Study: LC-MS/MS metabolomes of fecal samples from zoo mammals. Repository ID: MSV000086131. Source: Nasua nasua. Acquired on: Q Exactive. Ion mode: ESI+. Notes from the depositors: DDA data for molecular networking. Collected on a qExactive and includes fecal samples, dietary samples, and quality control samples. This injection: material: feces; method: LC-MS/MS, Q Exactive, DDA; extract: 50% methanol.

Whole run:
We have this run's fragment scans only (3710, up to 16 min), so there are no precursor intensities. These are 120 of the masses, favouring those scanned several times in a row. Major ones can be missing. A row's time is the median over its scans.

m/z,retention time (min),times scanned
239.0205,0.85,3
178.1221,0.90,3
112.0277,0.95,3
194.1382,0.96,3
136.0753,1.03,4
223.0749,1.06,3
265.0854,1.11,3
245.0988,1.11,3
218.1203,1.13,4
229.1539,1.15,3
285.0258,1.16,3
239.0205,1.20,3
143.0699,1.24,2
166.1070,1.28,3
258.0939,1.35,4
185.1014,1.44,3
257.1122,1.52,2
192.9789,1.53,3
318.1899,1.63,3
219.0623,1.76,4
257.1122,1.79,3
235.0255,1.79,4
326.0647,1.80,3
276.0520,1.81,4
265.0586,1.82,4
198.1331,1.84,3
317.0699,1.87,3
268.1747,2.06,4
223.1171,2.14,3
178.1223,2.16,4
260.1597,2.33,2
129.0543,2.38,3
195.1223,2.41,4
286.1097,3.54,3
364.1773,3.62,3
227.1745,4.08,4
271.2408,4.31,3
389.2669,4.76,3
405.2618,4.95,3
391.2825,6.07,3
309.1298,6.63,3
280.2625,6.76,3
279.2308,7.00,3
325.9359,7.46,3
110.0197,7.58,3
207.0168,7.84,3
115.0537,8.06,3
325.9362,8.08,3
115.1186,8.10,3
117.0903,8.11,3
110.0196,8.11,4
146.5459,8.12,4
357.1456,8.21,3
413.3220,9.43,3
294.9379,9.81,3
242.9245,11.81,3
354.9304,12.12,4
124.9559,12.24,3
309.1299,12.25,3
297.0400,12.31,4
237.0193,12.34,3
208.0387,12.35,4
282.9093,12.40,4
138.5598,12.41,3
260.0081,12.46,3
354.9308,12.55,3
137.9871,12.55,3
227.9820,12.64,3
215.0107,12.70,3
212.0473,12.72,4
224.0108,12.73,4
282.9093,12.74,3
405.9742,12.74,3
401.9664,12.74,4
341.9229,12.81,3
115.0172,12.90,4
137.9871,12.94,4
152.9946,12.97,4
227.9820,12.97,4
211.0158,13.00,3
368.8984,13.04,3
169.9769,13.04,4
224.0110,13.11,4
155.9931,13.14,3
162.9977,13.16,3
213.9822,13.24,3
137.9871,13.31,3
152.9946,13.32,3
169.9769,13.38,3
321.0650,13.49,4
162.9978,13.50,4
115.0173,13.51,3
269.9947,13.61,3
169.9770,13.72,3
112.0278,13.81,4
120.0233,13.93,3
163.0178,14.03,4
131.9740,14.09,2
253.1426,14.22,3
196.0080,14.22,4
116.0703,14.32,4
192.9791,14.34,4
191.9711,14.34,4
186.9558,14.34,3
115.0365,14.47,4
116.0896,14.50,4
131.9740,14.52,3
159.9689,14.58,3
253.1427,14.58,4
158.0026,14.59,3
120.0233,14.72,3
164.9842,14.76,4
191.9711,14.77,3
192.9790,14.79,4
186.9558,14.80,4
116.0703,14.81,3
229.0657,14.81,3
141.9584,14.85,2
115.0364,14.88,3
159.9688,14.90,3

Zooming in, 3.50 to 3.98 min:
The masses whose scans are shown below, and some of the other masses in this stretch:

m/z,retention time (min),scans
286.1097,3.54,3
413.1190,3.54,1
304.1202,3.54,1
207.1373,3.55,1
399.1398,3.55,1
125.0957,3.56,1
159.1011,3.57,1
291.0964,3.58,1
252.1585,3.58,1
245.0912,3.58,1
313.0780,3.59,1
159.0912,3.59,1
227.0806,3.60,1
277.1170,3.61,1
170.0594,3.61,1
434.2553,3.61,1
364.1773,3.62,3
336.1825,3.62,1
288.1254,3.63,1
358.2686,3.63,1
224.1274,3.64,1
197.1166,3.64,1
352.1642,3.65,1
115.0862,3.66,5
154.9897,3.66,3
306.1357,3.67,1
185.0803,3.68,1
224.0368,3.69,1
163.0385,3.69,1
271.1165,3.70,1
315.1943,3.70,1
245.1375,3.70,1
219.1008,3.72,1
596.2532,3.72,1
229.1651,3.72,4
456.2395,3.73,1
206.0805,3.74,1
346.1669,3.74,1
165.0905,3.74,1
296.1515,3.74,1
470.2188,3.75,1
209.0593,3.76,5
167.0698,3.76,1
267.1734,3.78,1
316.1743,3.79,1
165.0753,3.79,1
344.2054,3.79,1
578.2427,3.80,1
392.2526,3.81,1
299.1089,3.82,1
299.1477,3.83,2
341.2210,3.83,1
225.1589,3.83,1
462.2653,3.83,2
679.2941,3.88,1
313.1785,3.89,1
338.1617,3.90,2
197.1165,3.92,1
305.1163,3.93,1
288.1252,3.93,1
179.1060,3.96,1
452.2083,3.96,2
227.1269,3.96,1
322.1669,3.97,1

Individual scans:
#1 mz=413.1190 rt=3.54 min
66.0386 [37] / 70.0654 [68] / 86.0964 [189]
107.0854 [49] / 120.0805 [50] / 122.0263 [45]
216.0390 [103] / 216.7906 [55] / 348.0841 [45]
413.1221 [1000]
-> Fragments with one fitting formula: 120.0805 C8H10N+, 107.0854 C8H11+, 86.0964 C5H12N+, 70.0654 C4H8N+. Often a marker: 120.0805 (phenylalanine immonium), 86.0964 (leucine or isoleucine immonium), 70.0654 (proline immonium); isomers are possible. Candidate ion formulas, none certain: C18H25N2O5S2+, score 0.16.

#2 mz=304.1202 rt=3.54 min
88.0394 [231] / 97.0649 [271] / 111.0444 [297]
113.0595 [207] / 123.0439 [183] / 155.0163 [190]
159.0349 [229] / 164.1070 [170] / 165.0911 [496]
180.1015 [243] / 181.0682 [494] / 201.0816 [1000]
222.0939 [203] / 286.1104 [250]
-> Ion formula C13H22NO5S+; adduct and structure open. Estimated probability 0.99.
Peak assignments: 286.1104: C13H20NO4S+ (loss of H2O) | 222.0939: C12H16NOS+ | 181.0682: C10H13OS+ | 180.1015: C10H14NO2+ | 165.0911: C10H13O2+ | 164.1070: C10H14NO+ | 155.0163: C7H7O2S+ | 123.0439: C7H7O2+ | 113.0595: C6H9O2+ | 111.0444: C6H7O2+ | 97.0649: C6H9O+ | 88.0394: C3H6NO2+

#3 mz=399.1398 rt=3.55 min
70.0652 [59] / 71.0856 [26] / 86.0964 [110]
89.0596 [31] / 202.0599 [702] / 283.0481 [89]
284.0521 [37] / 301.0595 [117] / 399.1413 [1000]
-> Fragments with one fitting formula: 86.0964 C5H12N+, 70.0652 C4H8N+. Often a marker: 86.0964 (leucine or isoleucine immonium); isomers are possible.

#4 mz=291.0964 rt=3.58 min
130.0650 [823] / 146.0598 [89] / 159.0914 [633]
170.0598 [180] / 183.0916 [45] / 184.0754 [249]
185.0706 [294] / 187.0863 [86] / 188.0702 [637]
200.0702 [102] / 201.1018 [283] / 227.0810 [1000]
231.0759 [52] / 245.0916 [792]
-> [M+H]+ of C14H14N2O5; best candidate, uncertain: Malonyltryptophan, O=C(O)CC(=O)NC(Cc1c[nH]c2ccccc12)C(=O)O. Estimated probability 0.68. Class: Carboxylic acids and derivatives.
Peak assignments: 245.0916: C13H13N2O3+ (loss of CH2O2) | 231.0759: C12H11N2O3+ (loss of C2H4O2) | 227.0810: C13H11N2O2+ (loss of CH2O2 + H2O) | 201.1018: C12H13N2O+ (loss of C2H2O4) | 200.0702: C12H10NO2+ (loss of C2H5NO3) | 188.0702: C11H10NO2+ | 187.0863: C11H11N2O+ | 185.0706: C11H9N2O+ | 184.0754: C12H10NO+ | 183.0916: C12H11N2+ | 170.0598: C11H8NO+ | 159.0914: C10H11N2+ | 146.0598: C9H8NO+ | 130.0650: C9H8N+
Ranked candidates for C14H14N2O5 [M+H]+: 68% Malonyltryptophan, O=C(O)CC(=O)NC(Cc1c[nH]c2ccccc12)C(=O)O | 32% not listed

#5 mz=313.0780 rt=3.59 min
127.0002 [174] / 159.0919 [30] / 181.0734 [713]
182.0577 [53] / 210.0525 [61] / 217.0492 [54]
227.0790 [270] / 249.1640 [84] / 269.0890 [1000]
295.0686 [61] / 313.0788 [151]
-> Elutes with scan 4, and together they fit one molecule, C14H14N2O5, as [M+H]+ there and [M+Na]+ here. [M+Na]+ of C14H14N2O5; best candidate, uncertain: Malonyltryptophan, O=C(O)CC(=O)NC(Cc1c[nH]c2ccccc12)C(=O)O. Estimated probability 0.60. Class: Carboxylic acids and derivatives.
Peak assignments: 313.0788: precursor | 295.0686: C14H12N2NaO4+ (loss of H2O) | 269.0890: C13H14N2NaO3+ (loss of CO2) | 227.0790: C11H12N2NaO2+ (loss of C3H2O3) | 217.0492: C12H9O4+ (loss of C2H5N2NaO) | 210.0525: C11H9NNaO2+ | 182.0577: C10H9NNaO+ | 181.0734: C10H10N2Na+ | 127.0002: C3H4NaO4+
Ranked candidates for C14H14N2O5 [M+Na]+: 60% Malonyltryptophan, O=C(O)CC(=O)NC(Cc1c[nH]c2ccccc12)C(=O)O | 40% not listed

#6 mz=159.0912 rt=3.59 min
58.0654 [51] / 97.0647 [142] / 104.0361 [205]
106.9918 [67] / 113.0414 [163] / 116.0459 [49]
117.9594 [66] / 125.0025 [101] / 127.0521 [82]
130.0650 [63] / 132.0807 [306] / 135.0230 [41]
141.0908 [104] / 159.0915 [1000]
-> Tentative composition C10H11N2+.

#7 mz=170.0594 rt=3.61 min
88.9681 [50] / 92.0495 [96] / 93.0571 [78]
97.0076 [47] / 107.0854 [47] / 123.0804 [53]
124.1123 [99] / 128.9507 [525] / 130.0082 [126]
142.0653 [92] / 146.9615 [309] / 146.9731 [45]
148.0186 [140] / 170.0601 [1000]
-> Ion formula C11H8NO+; adduct and structure open.

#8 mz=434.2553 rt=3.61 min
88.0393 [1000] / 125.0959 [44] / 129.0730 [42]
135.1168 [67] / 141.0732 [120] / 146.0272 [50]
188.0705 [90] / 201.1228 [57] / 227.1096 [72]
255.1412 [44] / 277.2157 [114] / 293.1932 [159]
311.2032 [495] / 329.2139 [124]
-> Candidate ion formulas, none certain: C21H40NO6S+, score 0.84. Under C21H40NO6S+: fragments: 329.2139 C18H33O3S+, 311.2032 C18H31O2S+, 293.1932 C18H29OS+, 277.2157 C18H29O2+, 255.1412 C14H23O2S+, 227.1096 C12H19O2S+, 188.0705 C11H10NO2+, 146.0272 C5H8NO2S+, 141.0732 C8H13S+, 135.1168 C10H15+, 129.0730 C7H13S+, 125.0959 C8H13O+, 88.0393 C3H6NO2+.

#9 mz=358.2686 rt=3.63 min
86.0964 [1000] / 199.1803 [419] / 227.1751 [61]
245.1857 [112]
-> Ion C18H36N3O4+, likely [M+H]+ of C18H35N3O4; structure open. Estimated probability 0.99.
Peak assignments: 245.1857: C12H25N2O3+ | 227.1751: C12H23N2O2+ | 199.1803: C11H23N2O+ | 86.0964: C5H12N+
Ranked candidates for C18H35N3O4 [M+H]+: 15% Leu-leu-leu, CC(C)CC(N)C(=O)NC(CC(C)C)C(=O)NC(CC(C)C)C(=O)O | 4% Ile-Ile-Ile, CCC(C)C(N)C(=O)NC(C(=O)NC(C(=O)O)C(C)CC)C(C)CC | 81% not listed

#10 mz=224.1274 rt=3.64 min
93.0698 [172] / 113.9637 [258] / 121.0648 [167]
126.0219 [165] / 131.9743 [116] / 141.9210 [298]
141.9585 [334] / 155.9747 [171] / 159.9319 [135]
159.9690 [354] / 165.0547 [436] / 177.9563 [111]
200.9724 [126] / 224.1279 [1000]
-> Ion formula C12H18NO3+; adduct and structure open. A better scan would help confirm this. Some main peaks are unassigned, so the spectrum may be mixed.

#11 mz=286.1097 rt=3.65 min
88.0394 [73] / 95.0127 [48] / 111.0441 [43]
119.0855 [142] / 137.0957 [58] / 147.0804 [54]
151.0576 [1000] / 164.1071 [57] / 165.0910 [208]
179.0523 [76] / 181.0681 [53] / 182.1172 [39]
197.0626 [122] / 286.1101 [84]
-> Tentative composition C13H20NO4S+. Estimated probability 0.80.
Peak assignments: 286.1101: precursor | 197.0626: C10H13O2S+ (loss of C3H7NO2) | 181.0681: C10H13OS+ | 179.0523: C10H11OS+ | 165.0910: C10H13O2+ | 164.1071: C10H14NO+ | 151.0576: C9H11S+ | 147.0804: C10H11O+ | 137.0957: C9H13O+ | 119.0855: C9H11+ | 111.0441: C6H7O2+ | 95.0127: C5H3O2+ | 88.0394: C3H6NO2+

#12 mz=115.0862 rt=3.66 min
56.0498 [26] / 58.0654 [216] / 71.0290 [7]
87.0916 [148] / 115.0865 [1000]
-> [M+H]+ of C5H10N2O; best candidate, uncertain: 1,3-Dimethyl-2-imidazolidinone, CN1CCN(C)C1=O. Estimated probability 0.68.
Peak assignments: 115.0865: precursor | 87.0916: C4H11N2+ (loss of CO) | 58.0654: C3H8N+ (loss of C2H3NO) | 56.0498: C3H6N+ (loss of C2H5NO)
Ranked candidates for C5H10N2O [M+H]+: 68% 1,3-Dimethyl-2-imidazolidinone, CN1CCN(C)C1=O | 7% 1-methylpiperazin-2-one, CN1CCNCC1=O | 25% not listed

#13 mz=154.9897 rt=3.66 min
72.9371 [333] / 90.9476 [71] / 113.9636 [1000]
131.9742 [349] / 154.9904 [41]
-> Likely inorganic or metal-containing ion. Estimated probability 0.80.

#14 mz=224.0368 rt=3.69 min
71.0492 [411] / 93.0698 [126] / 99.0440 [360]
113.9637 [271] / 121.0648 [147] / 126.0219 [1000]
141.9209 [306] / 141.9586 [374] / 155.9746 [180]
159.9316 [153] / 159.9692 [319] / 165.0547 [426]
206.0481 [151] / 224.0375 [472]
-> Likely iron adduct ion: FeC6H17N2OCl+. A better scan would help confirm this. Estimated probability 0.92.

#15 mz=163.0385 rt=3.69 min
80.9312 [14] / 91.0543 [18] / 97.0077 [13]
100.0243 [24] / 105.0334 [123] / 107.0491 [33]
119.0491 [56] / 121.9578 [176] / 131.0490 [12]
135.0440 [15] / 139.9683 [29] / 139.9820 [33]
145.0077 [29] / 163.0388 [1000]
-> Tentative composition C9H7O3+.

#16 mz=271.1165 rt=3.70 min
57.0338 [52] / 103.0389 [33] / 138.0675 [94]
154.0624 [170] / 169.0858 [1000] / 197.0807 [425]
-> [M+H]+ of C13H18O6; best candidate, uncertain: [2-(3,4,5-trimethoxyphenyl)-1,3-dioxolan-4-yl]methanol, COc1cc(C2OCC(CO)O2)cc(OC)c1OC. Estimated probability 0.56.
Peak assignments: 197.0807: C10H13O4+ (loss of C3H6O2) | 169.0858: C9H13O3+ | 154.0624: C8H10O3+• | 57.0338: C3H5O+
Ranked candidates for C13H18O6 [M+H]+: 56% [2-(3,4,5-trimethoxyphenyl)-1,3-dioxolan-4-yl]methanol, COc1cc(C2OCC(CO)O2)cc(OC)c1OC | 44% not listed

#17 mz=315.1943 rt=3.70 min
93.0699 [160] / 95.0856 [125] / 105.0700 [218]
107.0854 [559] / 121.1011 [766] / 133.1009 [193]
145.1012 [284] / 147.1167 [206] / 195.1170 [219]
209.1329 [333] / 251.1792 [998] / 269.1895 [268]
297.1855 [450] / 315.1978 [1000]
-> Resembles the [M+H-H2O]+ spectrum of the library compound (C=C1CCC2C(C)(C(=O)O)CCCC2(C)C1CCC(=CCO)CO, m/z 319.2268); the precursor differs by -H4. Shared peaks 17, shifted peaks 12. That gives C20H27O3+. The scaffold is a hypothesis.
Peak assignments: 315.1978: precursor | 297.1855: C20H25O2+ (loss of H2O) | 269.1895: C19H25O+ (loss of CH2O2) | 251.1792: C19H23+ (loss of CH2O2 + H2O) | 209.1329: C16H17+ | 195.1170: C15H15+ | 147.1167: C11H15+ | 145.1012: C11H13+ | 133.1009: C10H13+ | 121.1011: C9H13+ | 107.0854: C8H11+ | 105.0700: C8H9+ | 95.0856: C7H11+ | 93.0699: C7H9+

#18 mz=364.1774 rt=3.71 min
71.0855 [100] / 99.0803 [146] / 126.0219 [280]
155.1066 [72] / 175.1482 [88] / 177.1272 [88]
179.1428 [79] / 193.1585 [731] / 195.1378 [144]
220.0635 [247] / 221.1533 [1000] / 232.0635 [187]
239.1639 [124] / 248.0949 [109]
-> Ion C16H30NO6S+, likely [M+H]+ of C16H29NO6S; structure open. Estimated probability 0.92. Class: Fatty Acyls.
Peak assignments: 248.0949: C10H18NO4S+ | 239.1639: C14H23O3+ | 232.0635: C9H14NO4S+ | 221.1533: C14H21O2+ | 220.0635: C8H14NO4S+ | 195.1378: C12H19O2+ | 193.1585: C13H21O+ | 179.1428: C12H19O+ | 177.1272: C12H17O+ | 175.1482: C13H19+ | 155.1066: C9H15O2+ | 126.0219: C2H8NO3S+ | 99.0803: C6H11O+ | 71.0855: C5H11+
Ranked candidates for C16H29NO6S [M+H]+: 15% CCCCCC(=O)CCC(=O)CCCCC(=O)NCCS(=O)(=O)O (in silico) | 3% CCCCCC(=O)CCCC(=O)CCCC(=O)NCCS(=O)(=O)O (in silico) | 82% not listed

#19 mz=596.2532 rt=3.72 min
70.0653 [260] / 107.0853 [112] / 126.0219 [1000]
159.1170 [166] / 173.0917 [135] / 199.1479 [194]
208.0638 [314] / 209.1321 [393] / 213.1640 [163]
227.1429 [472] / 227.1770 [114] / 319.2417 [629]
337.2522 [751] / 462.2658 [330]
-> Ion C26H46NO10S2+, likely [M+H]+ of C26H45NO10S2; structure open. Estimated probability 0.95. Class: Steroids and steroid derivatives.
Peak assignments: 337.2522: C24H33O+ | 319.2417: C24H31+ | 227.1429: C16H19O+ | 213.1640: C16H21+ | 209.1321: C16H17+ | 208.0638: C7H14NO4S+ | 199.1479: C15H19+ | 159.1170: C12H15+ | 126.0219: C2H8NO3S+ | 107.0853: C8H11+ | 70.0653: C4H8N+
Ranked candidates for C26H45NO10S2 [M+H]+: 10% CC(CCC(=O)NCCS(=O)(=O)O)C1CCC2C3C(OS(=O)(=O)O)CC4CC(O)CCC4(C)C3CC(O)C12C | 7% 3-Sulfocholyltaurine, CC(CCC(=O)NCCS(=O)(=O)O)C1CCC2C3C(O)CC4CC(OS(=O)(=O)O)CCC4(C)C3CC(O)C12C | 83% not listed

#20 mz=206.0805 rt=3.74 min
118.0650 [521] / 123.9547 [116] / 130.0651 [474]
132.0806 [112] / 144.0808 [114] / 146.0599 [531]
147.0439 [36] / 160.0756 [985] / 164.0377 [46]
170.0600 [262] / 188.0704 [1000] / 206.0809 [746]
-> Level 2: Indolelactic acid | C11H11NO3 | [M+H]+ | O=C(O)C(O)Cc1c[nH]c2ccccc12. (Indoles and derivatives).
Peak assignments: 206.0809: precursor | 188.0704: C11H10NO2+ (loss of H2O) | 170.0600: C11H8NO+ (loss of 2 H2O) | 160.0756: C10H10NO+ (loss of CH2O2) | 146.0599: C9H8NO+ (loss of C2H4O2) | 144.0808: C10H10N+ (loss of CH2O3) | 132.0806: C9H10N+ (*Cc1c[nH]c2ccccc12) | 130.0651: C9H8N+ indolylmethyl (quinolinium) | 118.0650: C8H8N+ (*c1c[nH]c2ccccc12)

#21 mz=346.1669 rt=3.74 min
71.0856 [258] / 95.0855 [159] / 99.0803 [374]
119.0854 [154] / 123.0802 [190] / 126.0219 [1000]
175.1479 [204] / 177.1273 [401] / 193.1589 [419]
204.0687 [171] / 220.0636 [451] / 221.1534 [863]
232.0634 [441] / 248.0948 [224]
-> Ion formula C16H28NO5S+; adduct and structure open. Estimated probability 0.99.
Peak assignments: 248.0948: C10H18NO4S+ (loss of C6H10O) | 232.0634: C9H14NO4S+ | 221.1534: C14H21O2+ | 220.0636: C8H14NO4S+ | 204.0687: C8H14NO3S+ | 193.1589: C13H21O+ | 177.1273: C12H17O+ | 175.1479: C13H19+ | 126.0219: C2H8NO3S+ | 123.0802: C8H11O+ | 119.0854: C9H11+ | 99.0803: C6H11O+ | 95.0855: C7H11+ | 71.0856: C5H11+

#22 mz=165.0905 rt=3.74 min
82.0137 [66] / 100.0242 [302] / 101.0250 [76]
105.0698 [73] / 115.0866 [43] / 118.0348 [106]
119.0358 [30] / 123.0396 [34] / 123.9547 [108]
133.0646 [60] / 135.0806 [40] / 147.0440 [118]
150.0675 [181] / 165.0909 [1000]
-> Ion formula C10H13O2+; adduct and structure open. A better scan would help confirm this.

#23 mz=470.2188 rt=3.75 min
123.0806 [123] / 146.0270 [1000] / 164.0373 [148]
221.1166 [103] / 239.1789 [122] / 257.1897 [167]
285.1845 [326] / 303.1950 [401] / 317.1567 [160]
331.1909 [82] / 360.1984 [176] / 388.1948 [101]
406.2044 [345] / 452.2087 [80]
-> Ion C23H36NO7S+, likely [M+H]+ of C23H35NO7S; structure open. Estimated probability 0.77.
Peak assignments: 452.2087: C23H34NO6S+ (loss of H2O) | 406.2044: C22H32NO4S+ (loss of CH2O2 + H2O) | 388.1948: C22H30NO3S+ | 360.1984: C21H30NO2S+ | 331.1909: C20H27O4+ | 317.1567: C19H25O2S+ | 303.1950: C19H27O3+ | 285.1845: C19H25O2+ | 257.1897: C18H25O+ | 239.1789: C18H23+ | 221.1166: C13H17O3+ | 164.0373: C5H10NO3S+ | 146.0270: C5H8NO2S+ | 123.0806: C8H11O+

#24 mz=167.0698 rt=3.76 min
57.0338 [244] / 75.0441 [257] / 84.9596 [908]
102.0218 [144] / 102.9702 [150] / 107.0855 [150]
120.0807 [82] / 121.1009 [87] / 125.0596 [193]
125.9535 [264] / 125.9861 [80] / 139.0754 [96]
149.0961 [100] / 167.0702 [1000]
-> Ion formula C9H11O3+; adduct and structure open. A better scan would help confirm this.

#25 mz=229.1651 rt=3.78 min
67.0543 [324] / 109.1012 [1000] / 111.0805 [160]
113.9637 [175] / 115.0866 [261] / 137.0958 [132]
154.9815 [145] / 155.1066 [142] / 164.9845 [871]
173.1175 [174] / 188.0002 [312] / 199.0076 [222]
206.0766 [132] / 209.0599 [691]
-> Ion formula C10H21N4O2+; adduct and structure open. A better scan would help confirm this.

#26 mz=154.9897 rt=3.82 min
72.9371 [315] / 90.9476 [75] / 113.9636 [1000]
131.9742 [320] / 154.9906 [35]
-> Likely inorganic or metal-containing ion. Estimated probability 0.80.

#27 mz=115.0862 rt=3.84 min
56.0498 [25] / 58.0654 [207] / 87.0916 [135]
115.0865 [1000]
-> [M+H]+ of C5H10N2O; best candidate, uncertain: 1,3-Dimethyl-2-imidazolidinone, CN1CCN(C)C1=O. Estimated probability 0.68.
Peak assignments: 115.0865: precursor | 87.0916: C4H11N2+ (loss of CO) | 58.0654: C3H8N+ (loss of C2H3NO) | 56.0498: C3H6N+ (loss of C2H5NO)
Ranked candidates for C5H10N2O [M+H]+: 68% 1,3-Dimethyl-2-imidazolidinone, CN1CCN(C)C1=O | 7% 1-methylpiperazin-2-one, CN1CCNCC1=O | 25% not listed

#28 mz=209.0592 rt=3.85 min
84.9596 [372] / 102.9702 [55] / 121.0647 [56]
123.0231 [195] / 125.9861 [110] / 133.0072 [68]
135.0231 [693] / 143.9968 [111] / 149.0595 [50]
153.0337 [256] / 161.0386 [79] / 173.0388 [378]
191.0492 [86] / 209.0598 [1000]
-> Precursor loses H2O to 191.0492, 2 H2O to 173.0388.

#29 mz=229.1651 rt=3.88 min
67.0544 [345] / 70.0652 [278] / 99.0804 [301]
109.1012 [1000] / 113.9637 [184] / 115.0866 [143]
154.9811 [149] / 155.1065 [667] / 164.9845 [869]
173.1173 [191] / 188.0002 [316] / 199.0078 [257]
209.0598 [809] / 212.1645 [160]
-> Ion formula C10H21N4O2+; adduct and structure open. A better scan would help confirm this. Estimated probability 0.97.
Peak assignments: 115.0866: C5H11N2O+ | 109.1012: C8H13+ | 99.0804: C6H11O+ | 70.0652: C4H8N+ | 67.0544: C5H7+
Ranked candidates for C5H10N2O [2M+H]+: 15% N-Nitrosopiperidine (NPIP), O=NN1CCCCC1 | 6% 1,3-Dimethyl-2-imidazolidinone, CN1CCN(C)C1=O | 79% not listed

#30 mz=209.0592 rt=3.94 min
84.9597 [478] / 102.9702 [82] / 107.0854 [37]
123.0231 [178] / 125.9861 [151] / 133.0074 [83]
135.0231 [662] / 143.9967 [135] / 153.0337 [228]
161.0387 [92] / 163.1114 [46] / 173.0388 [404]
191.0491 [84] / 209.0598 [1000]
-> Tentative composition C14H9O2+. Possibly formed in the source. Estimated probability 0.86.

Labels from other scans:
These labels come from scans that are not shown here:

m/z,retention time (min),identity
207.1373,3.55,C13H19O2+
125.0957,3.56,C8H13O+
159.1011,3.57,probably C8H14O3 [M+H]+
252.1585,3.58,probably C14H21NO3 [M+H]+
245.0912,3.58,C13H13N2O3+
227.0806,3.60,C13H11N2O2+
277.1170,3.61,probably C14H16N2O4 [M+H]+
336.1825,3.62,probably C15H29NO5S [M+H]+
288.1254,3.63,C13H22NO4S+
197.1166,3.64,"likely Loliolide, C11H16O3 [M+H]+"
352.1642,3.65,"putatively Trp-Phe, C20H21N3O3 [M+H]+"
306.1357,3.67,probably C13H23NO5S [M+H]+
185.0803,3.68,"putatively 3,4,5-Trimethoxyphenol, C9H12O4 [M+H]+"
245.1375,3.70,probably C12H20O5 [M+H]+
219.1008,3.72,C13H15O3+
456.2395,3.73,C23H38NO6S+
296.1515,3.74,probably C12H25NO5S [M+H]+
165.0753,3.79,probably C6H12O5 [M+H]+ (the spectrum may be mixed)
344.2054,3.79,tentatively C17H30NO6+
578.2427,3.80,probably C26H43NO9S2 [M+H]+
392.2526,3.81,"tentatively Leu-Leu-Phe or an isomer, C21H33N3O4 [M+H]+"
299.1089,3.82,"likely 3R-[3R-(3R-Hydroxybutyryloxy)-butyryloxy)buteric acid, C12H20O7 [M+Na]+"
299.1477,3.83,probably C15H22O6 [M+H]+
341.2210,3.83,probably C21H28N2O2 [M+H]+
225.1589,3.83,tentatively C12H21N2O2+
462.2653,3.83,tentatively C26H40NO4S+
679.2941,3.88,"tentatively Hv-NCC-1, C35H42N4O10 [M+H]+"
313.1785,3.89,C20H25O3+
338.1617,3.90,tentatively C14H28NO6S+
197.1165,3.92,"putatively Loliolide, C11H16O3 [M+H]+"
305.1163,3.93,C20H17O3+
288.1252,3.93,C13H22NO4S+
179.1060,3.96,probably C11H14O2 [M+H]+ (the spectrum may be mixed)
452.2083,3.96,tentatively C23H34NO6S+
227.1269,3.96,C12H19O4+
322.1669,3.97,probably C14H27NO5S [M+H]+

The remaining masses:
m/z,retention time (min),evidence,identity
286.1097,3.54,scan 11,tentatively C13H20NO4S+
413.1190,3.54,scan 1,no label
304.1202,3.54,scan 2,C13H22NO5S+
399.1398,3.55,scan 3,no label
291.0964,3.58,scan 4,"tentatively Malonyltryptophan, C14H14N2O5 [M+H]+"
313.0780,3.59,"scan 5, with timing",probably [M+Na]+ of the molecule that gives 291.0964 (tentatively Malonyltryptophan)
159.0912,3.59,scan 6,tentatively C10H11N2+
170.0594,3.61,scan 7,probably C11H8NO+
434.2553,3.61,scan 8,no label
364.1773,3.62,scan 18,probably C16H29NO6S [M+H]+
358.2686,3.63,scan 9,probably C18H35N3O4 [M+H]+
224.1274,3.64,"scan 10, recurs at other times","probably C12H18NO3+ (the spectrum may be mixed) (perhaps background, or a peak's tail)"
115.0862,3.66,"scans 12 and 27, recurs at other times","tentatively 1,3-Dimethyl-2-imidazolidinone, C5H10N2O [M+H]+ (perhaps background, or a peak's tail)"
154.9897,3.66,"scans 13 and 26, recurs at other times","probably an inorganic or metal-containing ion (perhaps background, or a peak's tail)"
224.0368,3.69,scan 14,probably an iron adduct ion
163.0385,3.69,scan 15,tentatively C9H7O3+
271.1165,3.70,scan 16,"tentatively [2-(3,4,5-trimethoxyphenyl)-1,3-dioxolan-4-yl]methanol, C13H18O6 [M+H]+"
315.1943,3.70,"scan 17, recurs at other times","C20H27O3+ (perhaps background, or a peak's tail)"
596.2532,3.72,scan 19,probably C26H45NO10S2 [M+H]+
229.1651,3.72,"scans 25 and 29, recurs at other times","probably C10H21N4O2+ (perhaps background, or a peak's tail)"
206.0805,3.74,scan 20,"putatively Indolelactic acid, C11H11NO3 [M+H]+"
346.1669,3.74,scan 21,C16H28NO5S+
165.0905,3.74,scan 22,probably C10H13O2+
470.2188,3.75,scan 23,probably C23H35NO7S [M+H]+
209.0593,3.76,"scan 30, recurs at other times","tentatively C14H9O2+ (perhaps background, or a peak's tail)"
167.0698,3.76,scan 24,probably C9H11O3+
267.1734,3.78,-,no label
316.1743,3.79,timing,probably [M+NH4]+ of the molecule that gives 299.1477 (C15H22O6)

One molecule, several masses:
- At 3.58 min, 2 masses probably come from one molecule, tentatively Malonyltryptophan (C14H14N2O5): 291.0964 [M+H]+ and 313.0780 [M+Na]+.
- At 3.83 min, 2 masses probably come from one molecule, C15H22O6: 299.1477 [M+H]+ and 316.1743 [M+NH4]+.